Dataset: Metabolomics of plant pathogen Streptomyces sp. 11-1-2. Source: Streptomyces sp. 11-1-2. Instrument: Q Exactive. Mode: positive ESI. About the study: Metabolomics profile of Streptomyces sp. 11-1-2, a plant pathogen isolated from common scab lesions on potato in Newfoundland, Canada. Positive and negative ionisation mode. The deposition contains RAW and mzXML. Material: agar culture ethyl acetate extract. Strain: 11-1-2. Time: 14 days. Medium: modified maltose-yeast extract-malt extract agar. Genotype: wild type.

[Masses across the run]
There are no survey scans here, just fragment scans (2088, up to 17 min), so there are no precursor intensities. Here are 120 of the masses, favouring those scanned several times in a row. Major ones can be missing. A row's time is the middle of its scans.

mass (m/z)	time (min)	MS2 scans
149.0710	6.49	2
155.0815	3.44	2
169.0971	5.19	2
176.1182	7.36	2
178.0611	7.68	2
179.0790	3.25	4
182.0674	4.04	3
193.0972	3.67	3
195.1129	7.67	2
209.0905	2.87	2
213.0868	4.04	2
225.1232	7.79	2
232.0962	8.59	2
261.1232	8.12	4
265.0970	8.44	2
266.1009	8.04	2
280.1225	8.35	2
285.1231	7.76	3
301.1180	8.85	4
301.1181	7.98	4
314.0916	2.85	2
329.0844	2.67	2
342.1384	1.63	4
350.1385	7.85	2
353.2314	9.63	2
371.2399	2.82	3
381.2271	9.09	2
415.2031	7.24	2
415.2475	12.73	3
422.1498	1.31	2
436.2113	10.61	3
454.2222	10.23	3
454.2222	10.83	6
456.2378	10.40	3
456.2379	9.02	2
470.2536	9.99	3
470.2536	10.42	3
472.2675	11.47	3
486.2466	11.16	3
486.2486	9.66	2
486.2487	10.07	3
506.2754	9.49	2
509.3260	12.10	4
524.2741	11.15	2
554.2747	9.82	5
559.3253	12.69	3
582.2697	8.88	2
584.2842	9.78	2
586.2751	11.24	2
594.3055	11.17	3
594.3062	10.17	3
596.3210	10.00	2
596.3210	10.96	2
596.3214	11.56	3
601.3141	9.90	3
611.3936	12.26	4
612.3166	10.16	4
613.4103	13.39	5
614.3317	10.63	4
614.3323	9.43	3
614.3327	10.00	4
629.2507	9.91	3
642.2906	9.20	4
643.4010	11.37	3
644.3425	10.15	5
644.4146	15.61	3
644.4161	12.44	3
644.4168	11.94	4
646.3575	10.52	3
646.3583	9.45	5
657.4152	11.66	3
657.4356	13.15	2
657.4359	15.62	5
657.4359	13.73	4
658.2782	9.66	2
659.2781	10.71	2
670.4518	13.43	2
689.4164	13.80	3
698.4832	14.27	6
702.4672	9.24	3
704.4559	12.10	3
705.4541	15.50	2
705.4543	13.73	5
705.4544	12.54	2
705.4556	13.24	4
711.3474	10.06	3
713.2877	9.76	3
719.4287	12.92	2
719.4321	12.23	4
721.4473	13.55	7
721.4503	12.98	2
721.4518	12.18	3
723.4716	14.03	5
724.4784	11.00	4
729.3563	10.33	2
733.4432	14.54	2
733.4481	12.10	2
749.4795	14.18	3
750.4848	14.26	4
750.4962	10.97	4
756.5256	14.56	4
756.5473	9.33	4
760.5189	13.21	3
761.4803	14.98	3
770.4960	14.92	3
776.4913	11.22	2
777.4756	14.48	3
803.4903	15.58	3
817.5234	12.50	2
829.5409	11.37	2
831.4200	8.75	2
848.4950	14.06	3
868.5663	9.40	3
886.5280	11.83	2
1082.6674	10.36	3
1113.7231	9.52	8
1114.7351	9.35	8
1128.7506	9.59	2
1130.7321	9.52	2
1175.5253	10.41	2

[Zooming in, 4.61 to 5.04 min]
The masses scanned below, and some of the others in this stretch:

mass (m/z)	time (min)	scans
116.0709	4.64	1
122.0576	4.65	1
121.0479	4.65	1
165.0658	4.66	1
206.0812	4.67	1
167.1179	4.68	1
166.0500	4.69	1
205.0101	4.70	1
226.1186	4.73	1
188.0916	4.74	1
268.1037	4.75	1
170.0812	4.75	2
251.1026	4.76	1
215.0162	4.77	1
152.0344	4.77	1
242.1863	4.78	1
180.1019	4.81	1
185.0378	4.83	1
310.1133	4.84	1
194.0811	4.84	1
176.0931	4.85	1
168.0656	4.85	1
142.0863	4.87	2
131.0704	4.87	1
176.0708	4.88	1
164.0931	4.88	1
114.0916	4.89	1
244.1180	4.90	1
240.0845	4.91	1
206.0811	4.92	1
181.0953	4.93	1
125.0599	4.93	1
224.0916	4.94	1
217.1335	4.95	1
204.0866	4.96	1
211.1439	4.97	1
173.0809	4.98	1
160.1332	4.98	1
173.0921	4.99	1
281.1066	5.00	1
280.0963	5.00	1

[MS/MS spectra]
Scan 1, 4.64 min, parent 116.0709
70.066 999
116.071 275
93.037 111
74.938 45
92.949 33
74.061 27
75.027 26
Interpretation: [M+H]+ of C5H9NO2; probably Proline, O=C(O)C1CCCN1 or a near isomer. (p = 0.86). Likely class: Carboxylic acids and derivatives.
Ranked candidates for C5H9NO2 [M+H]+: Proline, O=C(O)C1CCCN1, p=0.48; not listed, p=0.52
Fragment ions: 70.066: C4H8N+ (CH2O2 lost); 116.071: C5H10NO2+ precursor

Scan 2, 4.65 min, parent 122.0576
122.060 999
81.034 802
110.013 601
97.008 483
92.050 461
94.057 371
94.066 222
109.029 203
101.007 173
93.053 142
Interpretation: Formula: undetermined. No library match.

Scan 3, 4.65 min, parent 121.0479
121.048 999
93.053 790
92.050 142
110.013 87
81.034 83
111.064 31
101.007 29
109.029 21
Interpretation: Neutral losses: CO to 93.053. Formula: undetermined. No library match.

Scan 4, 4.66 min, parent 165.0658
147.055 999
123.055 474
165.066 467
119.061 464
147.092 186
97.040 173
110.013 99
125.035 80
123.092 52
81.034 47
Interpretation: Composition C8H9N2O2+; not identified further. (p = 0.99).
Fragment ions: 81.034: C5H5O+ (C3H4N2O lost); 97.040: C4H5N2O+ (C4H4O lost); 119.061: C7H7N2+ (CH2O2 lost); 123.055: C6H7N2O+ (C2H2O lost); 125.035: C5H5N2O2+ (C3H4 lost); 147.055: C8H7N2O+ (H2O lost); 165.066: C8H9N2O2+ precursor

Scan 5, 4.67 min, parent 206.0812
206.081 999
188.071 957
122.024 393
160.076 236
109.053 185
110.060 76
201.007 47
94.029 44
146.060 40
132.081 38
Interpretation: Likely formula C11H11NO3 ([M+H]+, ion C11H12NO3+). (p = 0.91).
Ranked candidates for C11H11NO3 [M+H]+: C#CCCC(=O)Nc1c(O)cccc1O (in silico), p=0.14; 3-[(4-hydroxyanilino)methylidene]oxolan-2-one, O=C1OCCC1=CNc1ccc(O)cc1, p=0.05; not listed, p=0.81
Fragment ions: 94.029: C5H4NO+; 109.053: C6H7NO+•; 110.060: C6H8NO+ (C5H4O2 lost); 122.024: C6H4NO2+ (C5H8O lost); 146.060: C9H8NO+ (C2H4O2 lost); 160.076: C10H10NO+ (CH2O2 lost); 188.071: C11H10NO2+ (H2O lost); 206.081: C11H12NO3+ precursor

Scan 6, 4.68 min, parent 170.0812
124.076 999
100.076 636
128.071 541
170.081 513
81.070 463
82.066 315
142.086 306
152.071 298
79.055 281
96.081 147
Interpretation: Composition C8H12NO3+; not identified further. (p = 0.98).
Fragment ions: 79.055: C6H7+ (C2H5NO3 lost); 81.070: C6H9+ (C2H3NO3 lost); 82.066: C5H8N+ (C3H4O3 lost); 96.081: C6H10N+ (C2H2O3 lost); 100.076: C5H10NO+ (C3H2O2 lost); 124.076: C7H10NO+ (CH2O2 lost); 128.071: C6H10NO2+ (C2H2O lost); 142.086: C7H12NO2+ (CO lost); 152.071: C8H10NO2+ (H2O lost); 170.081: C8H12NO3+ precursor

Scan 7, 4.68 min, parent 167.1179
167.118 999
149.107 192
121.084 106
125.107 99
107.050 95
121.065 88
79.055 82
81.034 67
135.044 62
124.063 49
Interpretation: Likely formula C9H14N2O ([M+H]+, ion C9H15N2O+). (p = 0.91).
Ranked candidates for C9H14N2O [M+H]+: 1-[2-(2-methylpropyl)-1H-imidazol-5-yl]ethanone, CC(=O)c1cnc(CC(C)C)[nH]1, p=0.10; CCCCc1ncc(C(C)=O)[nH]1 (in silico), p=0.10; 1-[5-(2-methylpropyl)-1H-pyrazol-3-yl]ethanone, CC(=O)c1cc(CC(C)C)[nH]n1, p=0.04; not listed, p=0.76
Fragment ions: 79.055: C6H7+ (C3H8N2O lost); 81.034: C5H5O+ (C4H10N2 lost); 107.050: C7H7O+ (C2H8N2 lost); 121.065: C8H9O+ (CH6N2 lost); 124.063: C6H8N2O+•; 125.107: C7H13N2+ (C2H2O lost); 149.107: C9H13N2+ (H2O lost); 167.118: C9H15N2O+ precursor

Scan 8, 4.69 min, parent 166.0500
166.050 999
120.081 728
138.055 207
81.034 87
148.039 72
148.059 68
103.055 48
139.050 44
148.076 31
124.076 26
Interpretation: Tentative composition C8H8NO3+. Another ion of the same compound would help confirm this.

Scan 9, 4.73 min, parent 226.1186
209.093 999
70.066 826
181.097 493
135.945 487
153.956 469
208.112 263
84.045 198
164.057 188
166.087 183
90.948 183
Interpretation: Likely formula C10H15N3O3 ([M+H]+, ion C10H16N3O3+). (p = 0.83). Likely class: Carboxylic acids and derivatives.
Fragment ions: 70.066: C4H8N+; 84.045: C4H6NO+; 166.087: C9H12NO2+ (CH4N2O lost); 181.097: C9H13N2O2+ (CH3NO lost); 209.093: C10H13N2O3+ (NH3 lost)

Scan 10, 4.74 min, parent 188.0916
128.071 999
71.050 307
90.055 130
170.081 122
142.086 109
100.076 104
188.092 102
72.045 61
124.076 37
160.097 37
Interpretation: Likely formula C8H13NO4 ([M+H]+, ion C8H14NO4+). (p = 0.74).
Fragment ions: 71.050: C4H7O+; 72.045: C3H6NO+; 90.055: C3H8NO2+ (C5H6O2 lost); 100.076: C5H10NO+ (C3H4O3 lost); 128.071: C6H10NO2+ (C2H4O2 lost); 142.086: C7H12NO2+ (CH2O2 lost); 170.081: C8H12NO3+ (H2O lost); 188.092: C8H14NO4+ precursor

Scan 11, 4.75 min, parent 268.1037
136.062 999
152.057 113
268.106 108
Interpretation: [M+H]+ of C10H13N5O4; best candidate, uncertain: Adenosine, Nc1ncnc2c1ncn2C1OC(CO)C(O)C1O. (p = 0.68). Likely class: Purine nucleosides.
Ranked candidates for C10H13N5O4 [M+H]+: Adenosine, Nc1ncnc2c1ncn2C1OC(CO)C(O)C1O, p=0.68; not listed, p=0.32
Fragment ions: 136.062: C5H6N5+; 152.057: C5H6N5O+; 268.106: C10H14N5O4+ precursor

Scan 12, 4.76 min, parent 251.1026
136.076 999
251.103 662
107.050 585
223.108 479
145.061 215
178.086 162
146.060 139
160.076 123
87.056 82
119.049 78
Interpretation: Likely formula C12H14N2O4 ([M+H]+, ion C12H15N2O4+). (p = 0.86). Likely class: Carboxylic acids and derivatives.
Ranked candidates: Cyclo-(D-seryl-tyrosyl), O=C1NC(Cc2ccc(O)cc2)C(=O)NC1CO as [M+H]+, p=0.46; Ser-Tyr, NC(CO)C(=O)NC(Cc1ccc(O)cc1)C(=O)O as [M+H-H2O]+, p=0.05; not listed, p=0.49
Fragment ions: 87.056: C3H7N2O+; 107.050: C7H7O+; 119.049: C8H7O+; 136.076: C8H10NO+; 145.061: C5H9N2O3+; 146.060: C9H8NO+; 160.076: C10H10NO+ (C2H5NO3 lost); 178.086: C10H12NO2+ (C2H3NO2 lost); 223.108: C11H15N2O3+ (CO lost); 251.103: C12H15N2O4+ precursor

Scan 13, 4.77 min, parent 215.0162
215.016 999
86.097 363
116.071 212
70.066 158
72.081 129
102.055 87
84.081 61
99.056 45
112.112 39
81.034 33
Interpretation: Formula: undetermined. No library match.

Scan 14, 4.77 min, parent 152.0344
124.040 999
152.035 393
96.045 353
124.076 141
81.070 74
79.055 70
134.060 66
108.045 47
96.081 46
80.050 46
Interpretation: Tentative composition C7H6NO3+. (p = 0.84).
Fragment ions: 80.050: C5H6N+ (C2O3 lost); 96.045: C5H6NO+ (C2O2 lost); 108.045: C6H6NO+ (CO2 lost); 124.040: C6H6NO2+ (CO lost); 152.035: C7H6NO3+ precursor

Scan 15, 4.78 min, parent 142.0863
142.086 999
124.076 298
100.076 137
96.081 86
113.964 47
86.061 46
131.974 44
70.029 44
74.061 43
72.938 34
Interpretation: Composition C7H12NO2+; not identified further. (p = 0.99).
Ranked candidates for C7H11NO2 [M+H]+: 1-(2-oxopropyl)pyrrolidin-2-one, CC(=O)CN1CCCC1=O, p=0.33; not listed, p=0.67
Fragment ions: 70.029: C3H4NO+ (C4H8O lost); 74.061: C3H8NO+ (C4H4O lost); 86.061: C4H8NO+ (C3H4O lost); 96.081: C6H10N+ (CH2O2 lost); 100.076: C5H10NO+ (C2H2O lost); 124.076: C7H10NO+ (H2O lost); 142.086: C7H12NO2+ precursor

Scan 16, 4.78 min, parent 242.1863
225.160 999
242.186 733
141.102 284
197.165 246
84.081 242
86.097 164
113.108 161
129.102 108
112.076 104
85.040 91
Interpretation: Likely formula C12H23N3O2 ([M+H]+, ion C12H24N3O2+). (p = 0.74).
Ranked candidates for C12H23N3O2 [M+H]+: 3-(4-aminobutyl)-6-(2-methylpropyl)piperazine-2,5-dione, CC(C)CC1NC(=O)C(CCCCN)NC1=O, p=0.40; 3-(4-aminobutyl)-6-[(2S)-butan-2-yl]piperazine-2,5-dione, CCC(C)C1NC(=O)C(CCCCN)NC1=O (in silico), p=0.10; not listed, p=0.50
Fragment ions: 84.081: C5H10N+; 85.040: C3H5N2O+; 86.097: C5H12N+; 112.076: C6H10NO+; 113.108: C6H13N2+; 129.102: C6H13N2O+; 141.102: C7H13N2O+; 197.165: C11H21N2O+ (CH3NO lost); 225.160: C12H21N2O2+ (NH3 lost); 242.186: C12H24N3O2+ precursor

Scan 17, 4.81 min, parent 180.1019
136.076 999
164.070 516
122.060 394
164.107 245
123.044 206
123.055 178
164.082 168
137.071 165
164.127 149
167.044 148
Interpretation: Likely formula C10H13NO2 ([M+H]+, ion C10H14NO2+). (p = 0.78).
Fragment ions: 122.060: C7H8NO+ (C3H6O lost); 123.044: C7H7O2+ (C3H7N lost); 136.076: C8H10NO+ (C2H4O lost); 164.070: C9H10NO2+ (CH4 lost)

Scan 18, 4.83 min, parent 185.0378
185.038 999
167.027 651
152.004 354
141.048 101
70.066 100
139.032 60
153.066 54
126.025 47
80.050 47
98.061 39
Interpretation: Likely formula C7H8N2O2S ([M+H]+, ion C7H9N2O2S+). (p = 0.97).
Ranked candidates for C7H8N2O2S [M+H]+: 3-amino-2-methylsulfanylpyridine-4-carboxylic acid, CSc1nccc(C(=O)O)c1N, p=0.10; not listed, p=0.90
Fragment ions: 70.066: C4H8N+; 80.050: C5H6N+; 98.061: C5H8NO+ (C2HNOS lost); 139.032: C6H7N2S+ (CH2O2 lost); 141.048: C6H9N2S+ (CO2 lost); 152.004: C6H4N2OS+•; 153.066: C7H9N2O2+ (S lost); 167.027: C7H7N2OS+ (H2O lost); 185.038: C7H9N2O2S+ precursor

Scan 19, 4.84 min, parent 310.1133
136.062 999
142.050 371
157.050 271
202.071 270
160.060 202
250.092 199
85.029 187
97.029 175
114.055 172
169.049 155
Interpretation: Tentative composition C11H20NO9+. Another ion of the same compound would help confirm this. (p = 0.54).
Fragment ions: 85.029: C4H5O2+; 97.029: C5H5O2+; 114.055: C5H8NO2+; 142.050: C6H8NO3+; 157.050: C7H9O4+; 160.060: C6H10NO4+; 169.049: C8H9O4+; 202.071: C8H12NO5+; 250.092: C9H16NO7+ (C2H4O2 lost)

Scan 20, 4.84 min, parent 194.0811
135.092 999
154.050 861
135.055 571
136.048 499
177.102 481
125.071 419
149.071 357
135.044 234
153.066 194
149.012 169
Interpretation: Composition C10H12NO3+; not identified further. Another ion of the same compound would help confirm this. Much of the strong signal is not assigned to this ion.

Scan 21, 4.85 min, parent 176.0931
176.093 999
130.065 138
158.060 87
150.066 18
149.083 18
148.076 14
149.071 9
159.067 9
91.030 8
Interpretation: Neutral losses: HCN to 149.083. Low-mass fragments fit 159.067 C8H7N4+, 149.083 C7H9N4+, 130.065 C9H8N+, 91.030 C5H3N2+. Formula: undetermined. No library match.

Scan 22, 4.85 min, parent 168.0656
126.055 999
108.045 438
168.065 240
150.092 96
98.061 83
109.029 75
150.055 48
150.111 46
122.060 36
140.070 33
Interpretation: Composition C8H10NO3+; not identified further. (p = 0.99).
Fragment ions: 98.061: C5H8NO+ (C3H2O2 lost); 108.045: C6H6NO+ (C2H4O2 lost); 109.029: C6H5O2+ (C2H5NO lost); 126.055: C6H8NO2+ (C2H2O lost); 150.055: C8H8NO2+ (H2O lost); 168.065: C8H10NO3+ precursor

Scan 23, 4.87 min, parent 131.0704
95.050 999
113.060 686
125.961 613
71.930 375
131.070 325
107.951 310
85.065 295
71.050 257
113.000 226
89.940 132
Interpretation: Likely formula C6H10O3 ([M+H]+, ion C6H11O3+). (p = 0.93).
Fragment ions: 71.050: C4H7O+ (C2H4O2 lost); 85.065: C5H9O+ (CH2O2 lost); 95.050: C6H7O+ (2 H2O lost); 113.060: C6H9O2+ (H2O lost); 131.070: C6H11O3+ precursor

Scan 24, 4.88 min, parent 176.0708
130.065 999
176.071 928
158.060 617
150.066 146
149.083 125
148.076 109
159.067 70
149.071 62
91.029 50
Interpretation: Likely formula C10H9NO2 ([M+H]+, ion C10H10NO2+). (p = 0.93).
Fragment ions: 130.065: C9H8N+ (CH2O2 lost); 148.076: C9H10NO+ (CO lost); 158.060: C10H8NO+ (H2O lost); 176.071: C10H10NO2+ precursor

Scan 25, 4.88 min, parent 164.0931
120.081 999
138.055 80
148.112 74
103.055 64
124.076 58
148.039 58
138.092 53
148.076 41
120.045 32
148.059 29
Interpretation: Low-mass fragments fit 124.076 C7H10NO+, 120.081 C8H10N+, 103.055 C8H7+. Formula: undetermined. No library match.

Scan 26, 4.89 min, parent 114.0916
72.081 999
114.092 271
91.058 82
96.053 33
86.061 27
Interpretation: Tentative composition C6H12NO+. (p = 0.83).
Ranked candidates for C6H11NO [M+H]+: 1-(2,3-dimethylaziridin-1-yl)ethanone, CC(=O)N1C(C)C1C, p=0.14; N-acetylpyrrolidine, CC(=O)N1CCCC1, p=0.07; 1-(2,2-dimethylaziridin-1-yl)ethanone, CC(=O)N1CC1(C)C, p=0.04; not listed, p=0.75
Fragment ions: 72.081: C4H10N+ (C2H2O lost); 114.092: C6H12NO+ precursor

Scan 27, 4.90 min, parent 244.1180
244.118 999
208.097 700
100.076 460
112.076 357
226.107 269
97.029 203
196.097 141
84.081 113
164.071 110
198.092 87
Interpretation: Composition C11H18NO5+; not identified further. (p = 0.99). Likely class: Organooxygen compounds.
Ranked candidates for C11H19NO6 [M+H-H2O]+: O=C1CCCCN1CC1(O)OC(CO)C(O)C1O (in silico), p=0.09; O=C1CCCCN1CC1(O)OCC(O)C(O)C1O (in silico), p=0.04; not listed, p=0.87
Fragment ions: 84.081: C5H10N+; 97.029: C5H5O2+; 100.076: C5H10NO+; 112.076: C6H10NO+; 164.071: C9H10NO2+; 196.097: C10H14NO3+ (CH4O2 lost); 208.097: C11H14NO3+ (2 H2O lost); 226.107: C11H16NO4+ (H2O lost); 244.118: C11H18NO5+ precursor

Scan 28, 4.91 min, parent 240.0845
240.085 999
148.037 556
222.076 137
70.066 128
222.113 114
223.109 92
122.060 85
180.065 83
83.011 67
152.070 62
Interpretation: Low-mass fragments fit 70.066 C4H8N+. Ranked ion formulas (unconfirmed): C9H15NNaO5+, score 0.26. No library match.

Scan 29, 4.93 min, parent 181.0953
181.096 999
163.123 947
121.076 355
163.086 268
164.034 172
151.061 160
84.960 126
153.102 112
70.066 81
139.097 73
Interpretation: Neutral losses: CO to 153.102. Low-mass fragments fit 151.061 C6H7N4O+. Formula: undetermined. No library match.

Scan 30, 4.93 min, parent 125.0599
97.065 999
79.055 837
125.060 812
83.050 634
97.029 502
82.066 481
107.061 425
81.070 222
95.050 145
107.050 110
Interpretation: Composition C7H9O2+; not identified further. (p = 1.00).
Fragment ions: 79.055: C6H7+ (CH2O2 lost); 81.070: C6H9+ (CO2 lost); 83.050: C5H7O+ (C2H2O lost); 95.050: C6H7O+ (CH2O lost); 97.029: C5H5O2+ (C2H4 lost); 97.065: C6H9O+ (CO lost); 107.050: C7H7O+ (H2O lost); 125.060: C7H9O2+ precursor

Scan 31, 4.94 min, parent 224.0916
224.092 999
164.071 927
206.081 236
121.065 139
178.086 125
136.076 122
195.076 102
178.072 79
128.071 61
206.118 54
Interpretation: Likely formula C11H13NO4 ([M+H]+, ion C11H14NO4+). (p = 0.73).
Fragment ions: 121.065: C8H9O+; 128.071: C6H10NO2+ (C5H4O2 lost); 136.076: C8H10NO+ (C3H4O3 lost); 164.071: C9H10NO2+ (C2H4O2 lost); 178.086: C10H12NO2+ (CH2O2 lost); 206.081: C11H12NO3+ (H2O lost); 224.092: C11H14NO4+ precursor

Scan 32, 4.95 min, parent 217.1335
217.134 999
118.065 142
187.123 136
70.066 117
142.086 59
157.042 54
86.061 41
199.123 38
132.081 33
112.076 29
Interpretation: Composition C13H17N2O+; not identified further. (p = 0.98).
Fragment ions: 70.066: C4H8N+; 86.061: C4H8NO+; 112.076: C6H10NO+; 118.065: C8H8N+ (C5H9NO lost); 132.081: C9H10N+ (C4H7NO lost); 187.123: C12H15N2+ (CH2O lost); 199.123: C13H15N2+ (H2O lost); 217.134: C13H17N2O+ precursor

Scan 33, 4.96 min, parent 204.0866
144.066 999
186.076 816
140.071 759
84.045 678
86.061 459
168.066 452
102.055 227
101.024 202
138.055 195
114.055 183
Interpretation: Composition C8H14NO5+; not identified further. (p = 1.00).
Fragment ions: 84.045: C4H6NO+; 86.061: C4H8NO+; 101.024: C4H5O3+; 102.055: C4H8NO2+; 114.055: C5H8NO2+ (C3H6O3 lost); 138.055: C7H8NO2+; 140.071: C7H10NO2+ (CH2O2 + H2O lost); 144.066: C6H10NO3+ (C2H4O2 lost); 168.066: C8H10NO3+ (2 H2O lost); 186.076: C8H12NO4+ (H2O lost)

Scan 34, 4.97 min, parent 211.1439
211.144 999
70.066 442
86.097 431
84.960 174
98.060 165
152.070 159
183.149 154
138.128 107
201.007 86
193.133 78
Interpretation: [M+H]+ of C11H18N2O2; a weak lead is Cyclo(proline-leucine), CC(C)CC1NC(=O)C2CCCN2C1=O or something close to it. (p = 0.61). Likely class: Carboxylic acids and derivatives.
Fragment ions: 70.066: C4H8N+; 86.097: C5H12N+; 98.060: C5H8NO+; 138.128: C9H16N+ (C2H3NO2 lost); 152.070: C8H10NO2+ (C3H9N lost); 183.149: C10H19N2O+ (CO lost); 193.133: C11H17N2O+ (H2O lost); 211.144: C11H19N2O2+ precursor

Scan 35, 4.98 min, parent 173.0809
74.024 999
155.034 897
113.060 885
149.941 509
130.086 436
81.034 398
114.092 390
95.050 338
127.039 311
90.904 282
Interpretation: Neutral losses: C2H6O to 127.039, C2H4O2 to 113.060. Low-mass fragments fit 127.039 C6H7O3+, 113.060 C6H9O2+, 95.050 C6H7O+, 81.034 C5H5O+. Formula: undetermined. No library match.

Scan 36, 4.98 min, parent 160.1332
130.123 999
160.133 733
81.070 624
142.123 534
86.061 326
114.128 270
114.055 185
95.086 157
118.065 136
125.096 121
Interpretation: Composition C8H18NO2+; not identified further. (p = 1.00).
Fragment ions: 81.070: C6H9+; 86.061: C4H8NO+ (C4H10O lost); 95.086: C7H11+; 114.128: C7H16N+ (CH2O2 lost); 125.096: C8H13O+ (H2O + NH3 lost); 130.123: C7H16NO+ (CH2O lost); 142.123: C8H16NO+ (H2O lost); 160.133: C8H18NO2+ precursor

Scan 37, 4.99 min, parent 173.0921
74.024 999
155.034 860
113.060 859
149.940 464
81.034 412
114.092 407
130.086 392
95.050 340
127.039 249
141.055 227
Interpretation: Likely formula C7H12N2O3 ([M+H]+, ion C7H13N2O3+). (p = 0.84).
Fragment ions: 74.024: C2H4NO2+ (C5H9NO lost); 81.034: C5H5O+ (C2H8N2O2 lost); 95.050: C6H7O+ (CH6N2O2 lost); 113.060: C6H9O2+ (CH4N2O lost); 114.092: C6H12NO+ (CHNO2 lost); 127.039: C6H7O3+ (CH6N2 lost); 130.086: C6H12NO2+ (HNCO lost)

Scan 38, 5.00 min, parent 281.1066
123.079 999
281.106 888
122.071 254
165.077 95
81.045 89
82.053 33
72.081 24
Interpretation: [M+H]+ of C12H16N4O2S; best candidate, uncertain: Cc1ncc(Cn2c(C)c(CCO)sc2=O)c(N)n1. (p = 0.66).
Ranked candidates for C12H16N4O2S [M+H]+: Cc1ncc(Cn2c(C)c(CCO)sc2=O)c(N)n1, p=0.66; not listed, p=0.34
Fragment ions: 81.045: C4H5N2+; 122.071: C6H8N3+; 123.079: C6H9N3+•; 165.077: C7H9N4O+; 281.106: C12H17N4O2S+ precursor

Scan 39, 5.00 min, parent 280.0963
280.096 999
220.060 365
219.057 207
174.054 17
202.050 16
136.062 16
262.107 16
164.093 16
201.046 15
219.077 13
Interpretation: Likely calcium adduct ion: CaC11H18N3O3+. (p = 0.67)

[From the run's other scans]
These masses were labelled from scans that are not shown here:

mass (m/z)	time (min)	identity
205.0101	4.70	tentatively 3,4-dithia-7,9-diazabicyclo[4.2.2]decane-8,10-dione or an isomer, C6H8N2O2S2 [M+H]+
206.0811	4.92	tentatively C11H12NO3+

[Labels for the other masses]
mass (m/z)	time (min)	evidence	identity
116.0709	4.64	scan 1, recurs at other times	likely Proline or an isomer, C5H9NO2 [M+H]+ (perhaps background, or a peak's tail)
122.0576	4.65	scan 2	unknown
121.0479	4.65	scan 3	unknown
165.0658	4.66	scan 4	C8H9N2O2+
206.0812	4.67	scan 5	probably C11H11NO3 [M+H]+
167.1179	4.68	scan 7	probably C9H14N2O [M+H]+
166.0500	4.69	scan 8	tentatively C8H8NO3+
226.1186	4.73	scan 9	probably C10H15N3O3 [M+H]+
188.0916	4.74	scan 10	probably C8H13NO4 [M+H]+
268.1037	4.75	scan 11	tentatively Adenosine, C10H13N5O4 [M+H]+
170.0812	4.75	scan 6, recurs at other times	C8H12NO3+ (perhaps background, or a peak's tail)
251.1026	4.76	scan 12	probably C12H14N2O4 [M+H]+
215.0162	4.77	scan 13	unknown
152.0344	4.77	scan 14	tentatively C7H6NO3+
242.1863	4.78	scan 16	probably C12H23N3O2 [M+H]+
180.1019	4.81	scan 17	probably C10H13NO2 [M+H]+
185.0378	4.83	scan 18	probably C7H8N2O2S [M+H]+
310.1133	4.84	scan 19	tentatively C11H20NO9+
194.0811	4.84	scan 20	probably C10H12NO3+ (the spectrum may be mixed)
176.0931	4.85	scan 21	unknown
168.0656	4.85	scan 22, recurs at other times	C8H10NO3+ (perhaps background, or a peak's tail)
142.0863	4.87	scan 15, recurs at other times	C7H12NO2+ (perhaps background, or a peak's tail)
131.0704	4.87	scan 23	probably C6H10O3 [M+H]+
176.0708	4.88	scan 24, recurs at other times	probably C10H9NO2 [M+H]+ (perhaps background, or a peak's tail)
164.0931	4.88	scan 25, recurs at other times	unknown (perhaps background, or a peak's tail)
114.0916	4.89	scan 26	tentatively C6H12NO+
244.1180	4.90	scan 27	C11H18NO5+
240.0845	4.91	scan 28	unknown
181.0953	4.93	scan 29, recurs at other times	unknown (perhaps background, or a peak's tail)
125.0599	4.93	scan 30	C7H9O2+
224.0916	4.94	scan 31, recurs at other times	probably C11H13NO4 [M+H]+ (perhaps background, or a peak's tail)
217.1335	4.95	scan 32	C13H17N2O+
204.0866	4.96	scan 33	C8H14NO5+
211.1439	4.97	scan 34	tentatively Cyclo(proline-leucine) or an isomer, C11H18N2O2 [M+H]+
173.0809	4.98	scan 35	unknown
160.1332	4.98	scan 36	C8H18NO2+
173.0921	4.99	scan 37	probably C7H12N2O3 [M+H]+
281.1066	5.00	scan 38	tentatively Cc1ncc(Cn2c(C)c(CCO)sc2=O)c(N)n1, C12H16N4O2S [M+H]+
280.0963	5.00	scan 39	probably a calcium adduct ion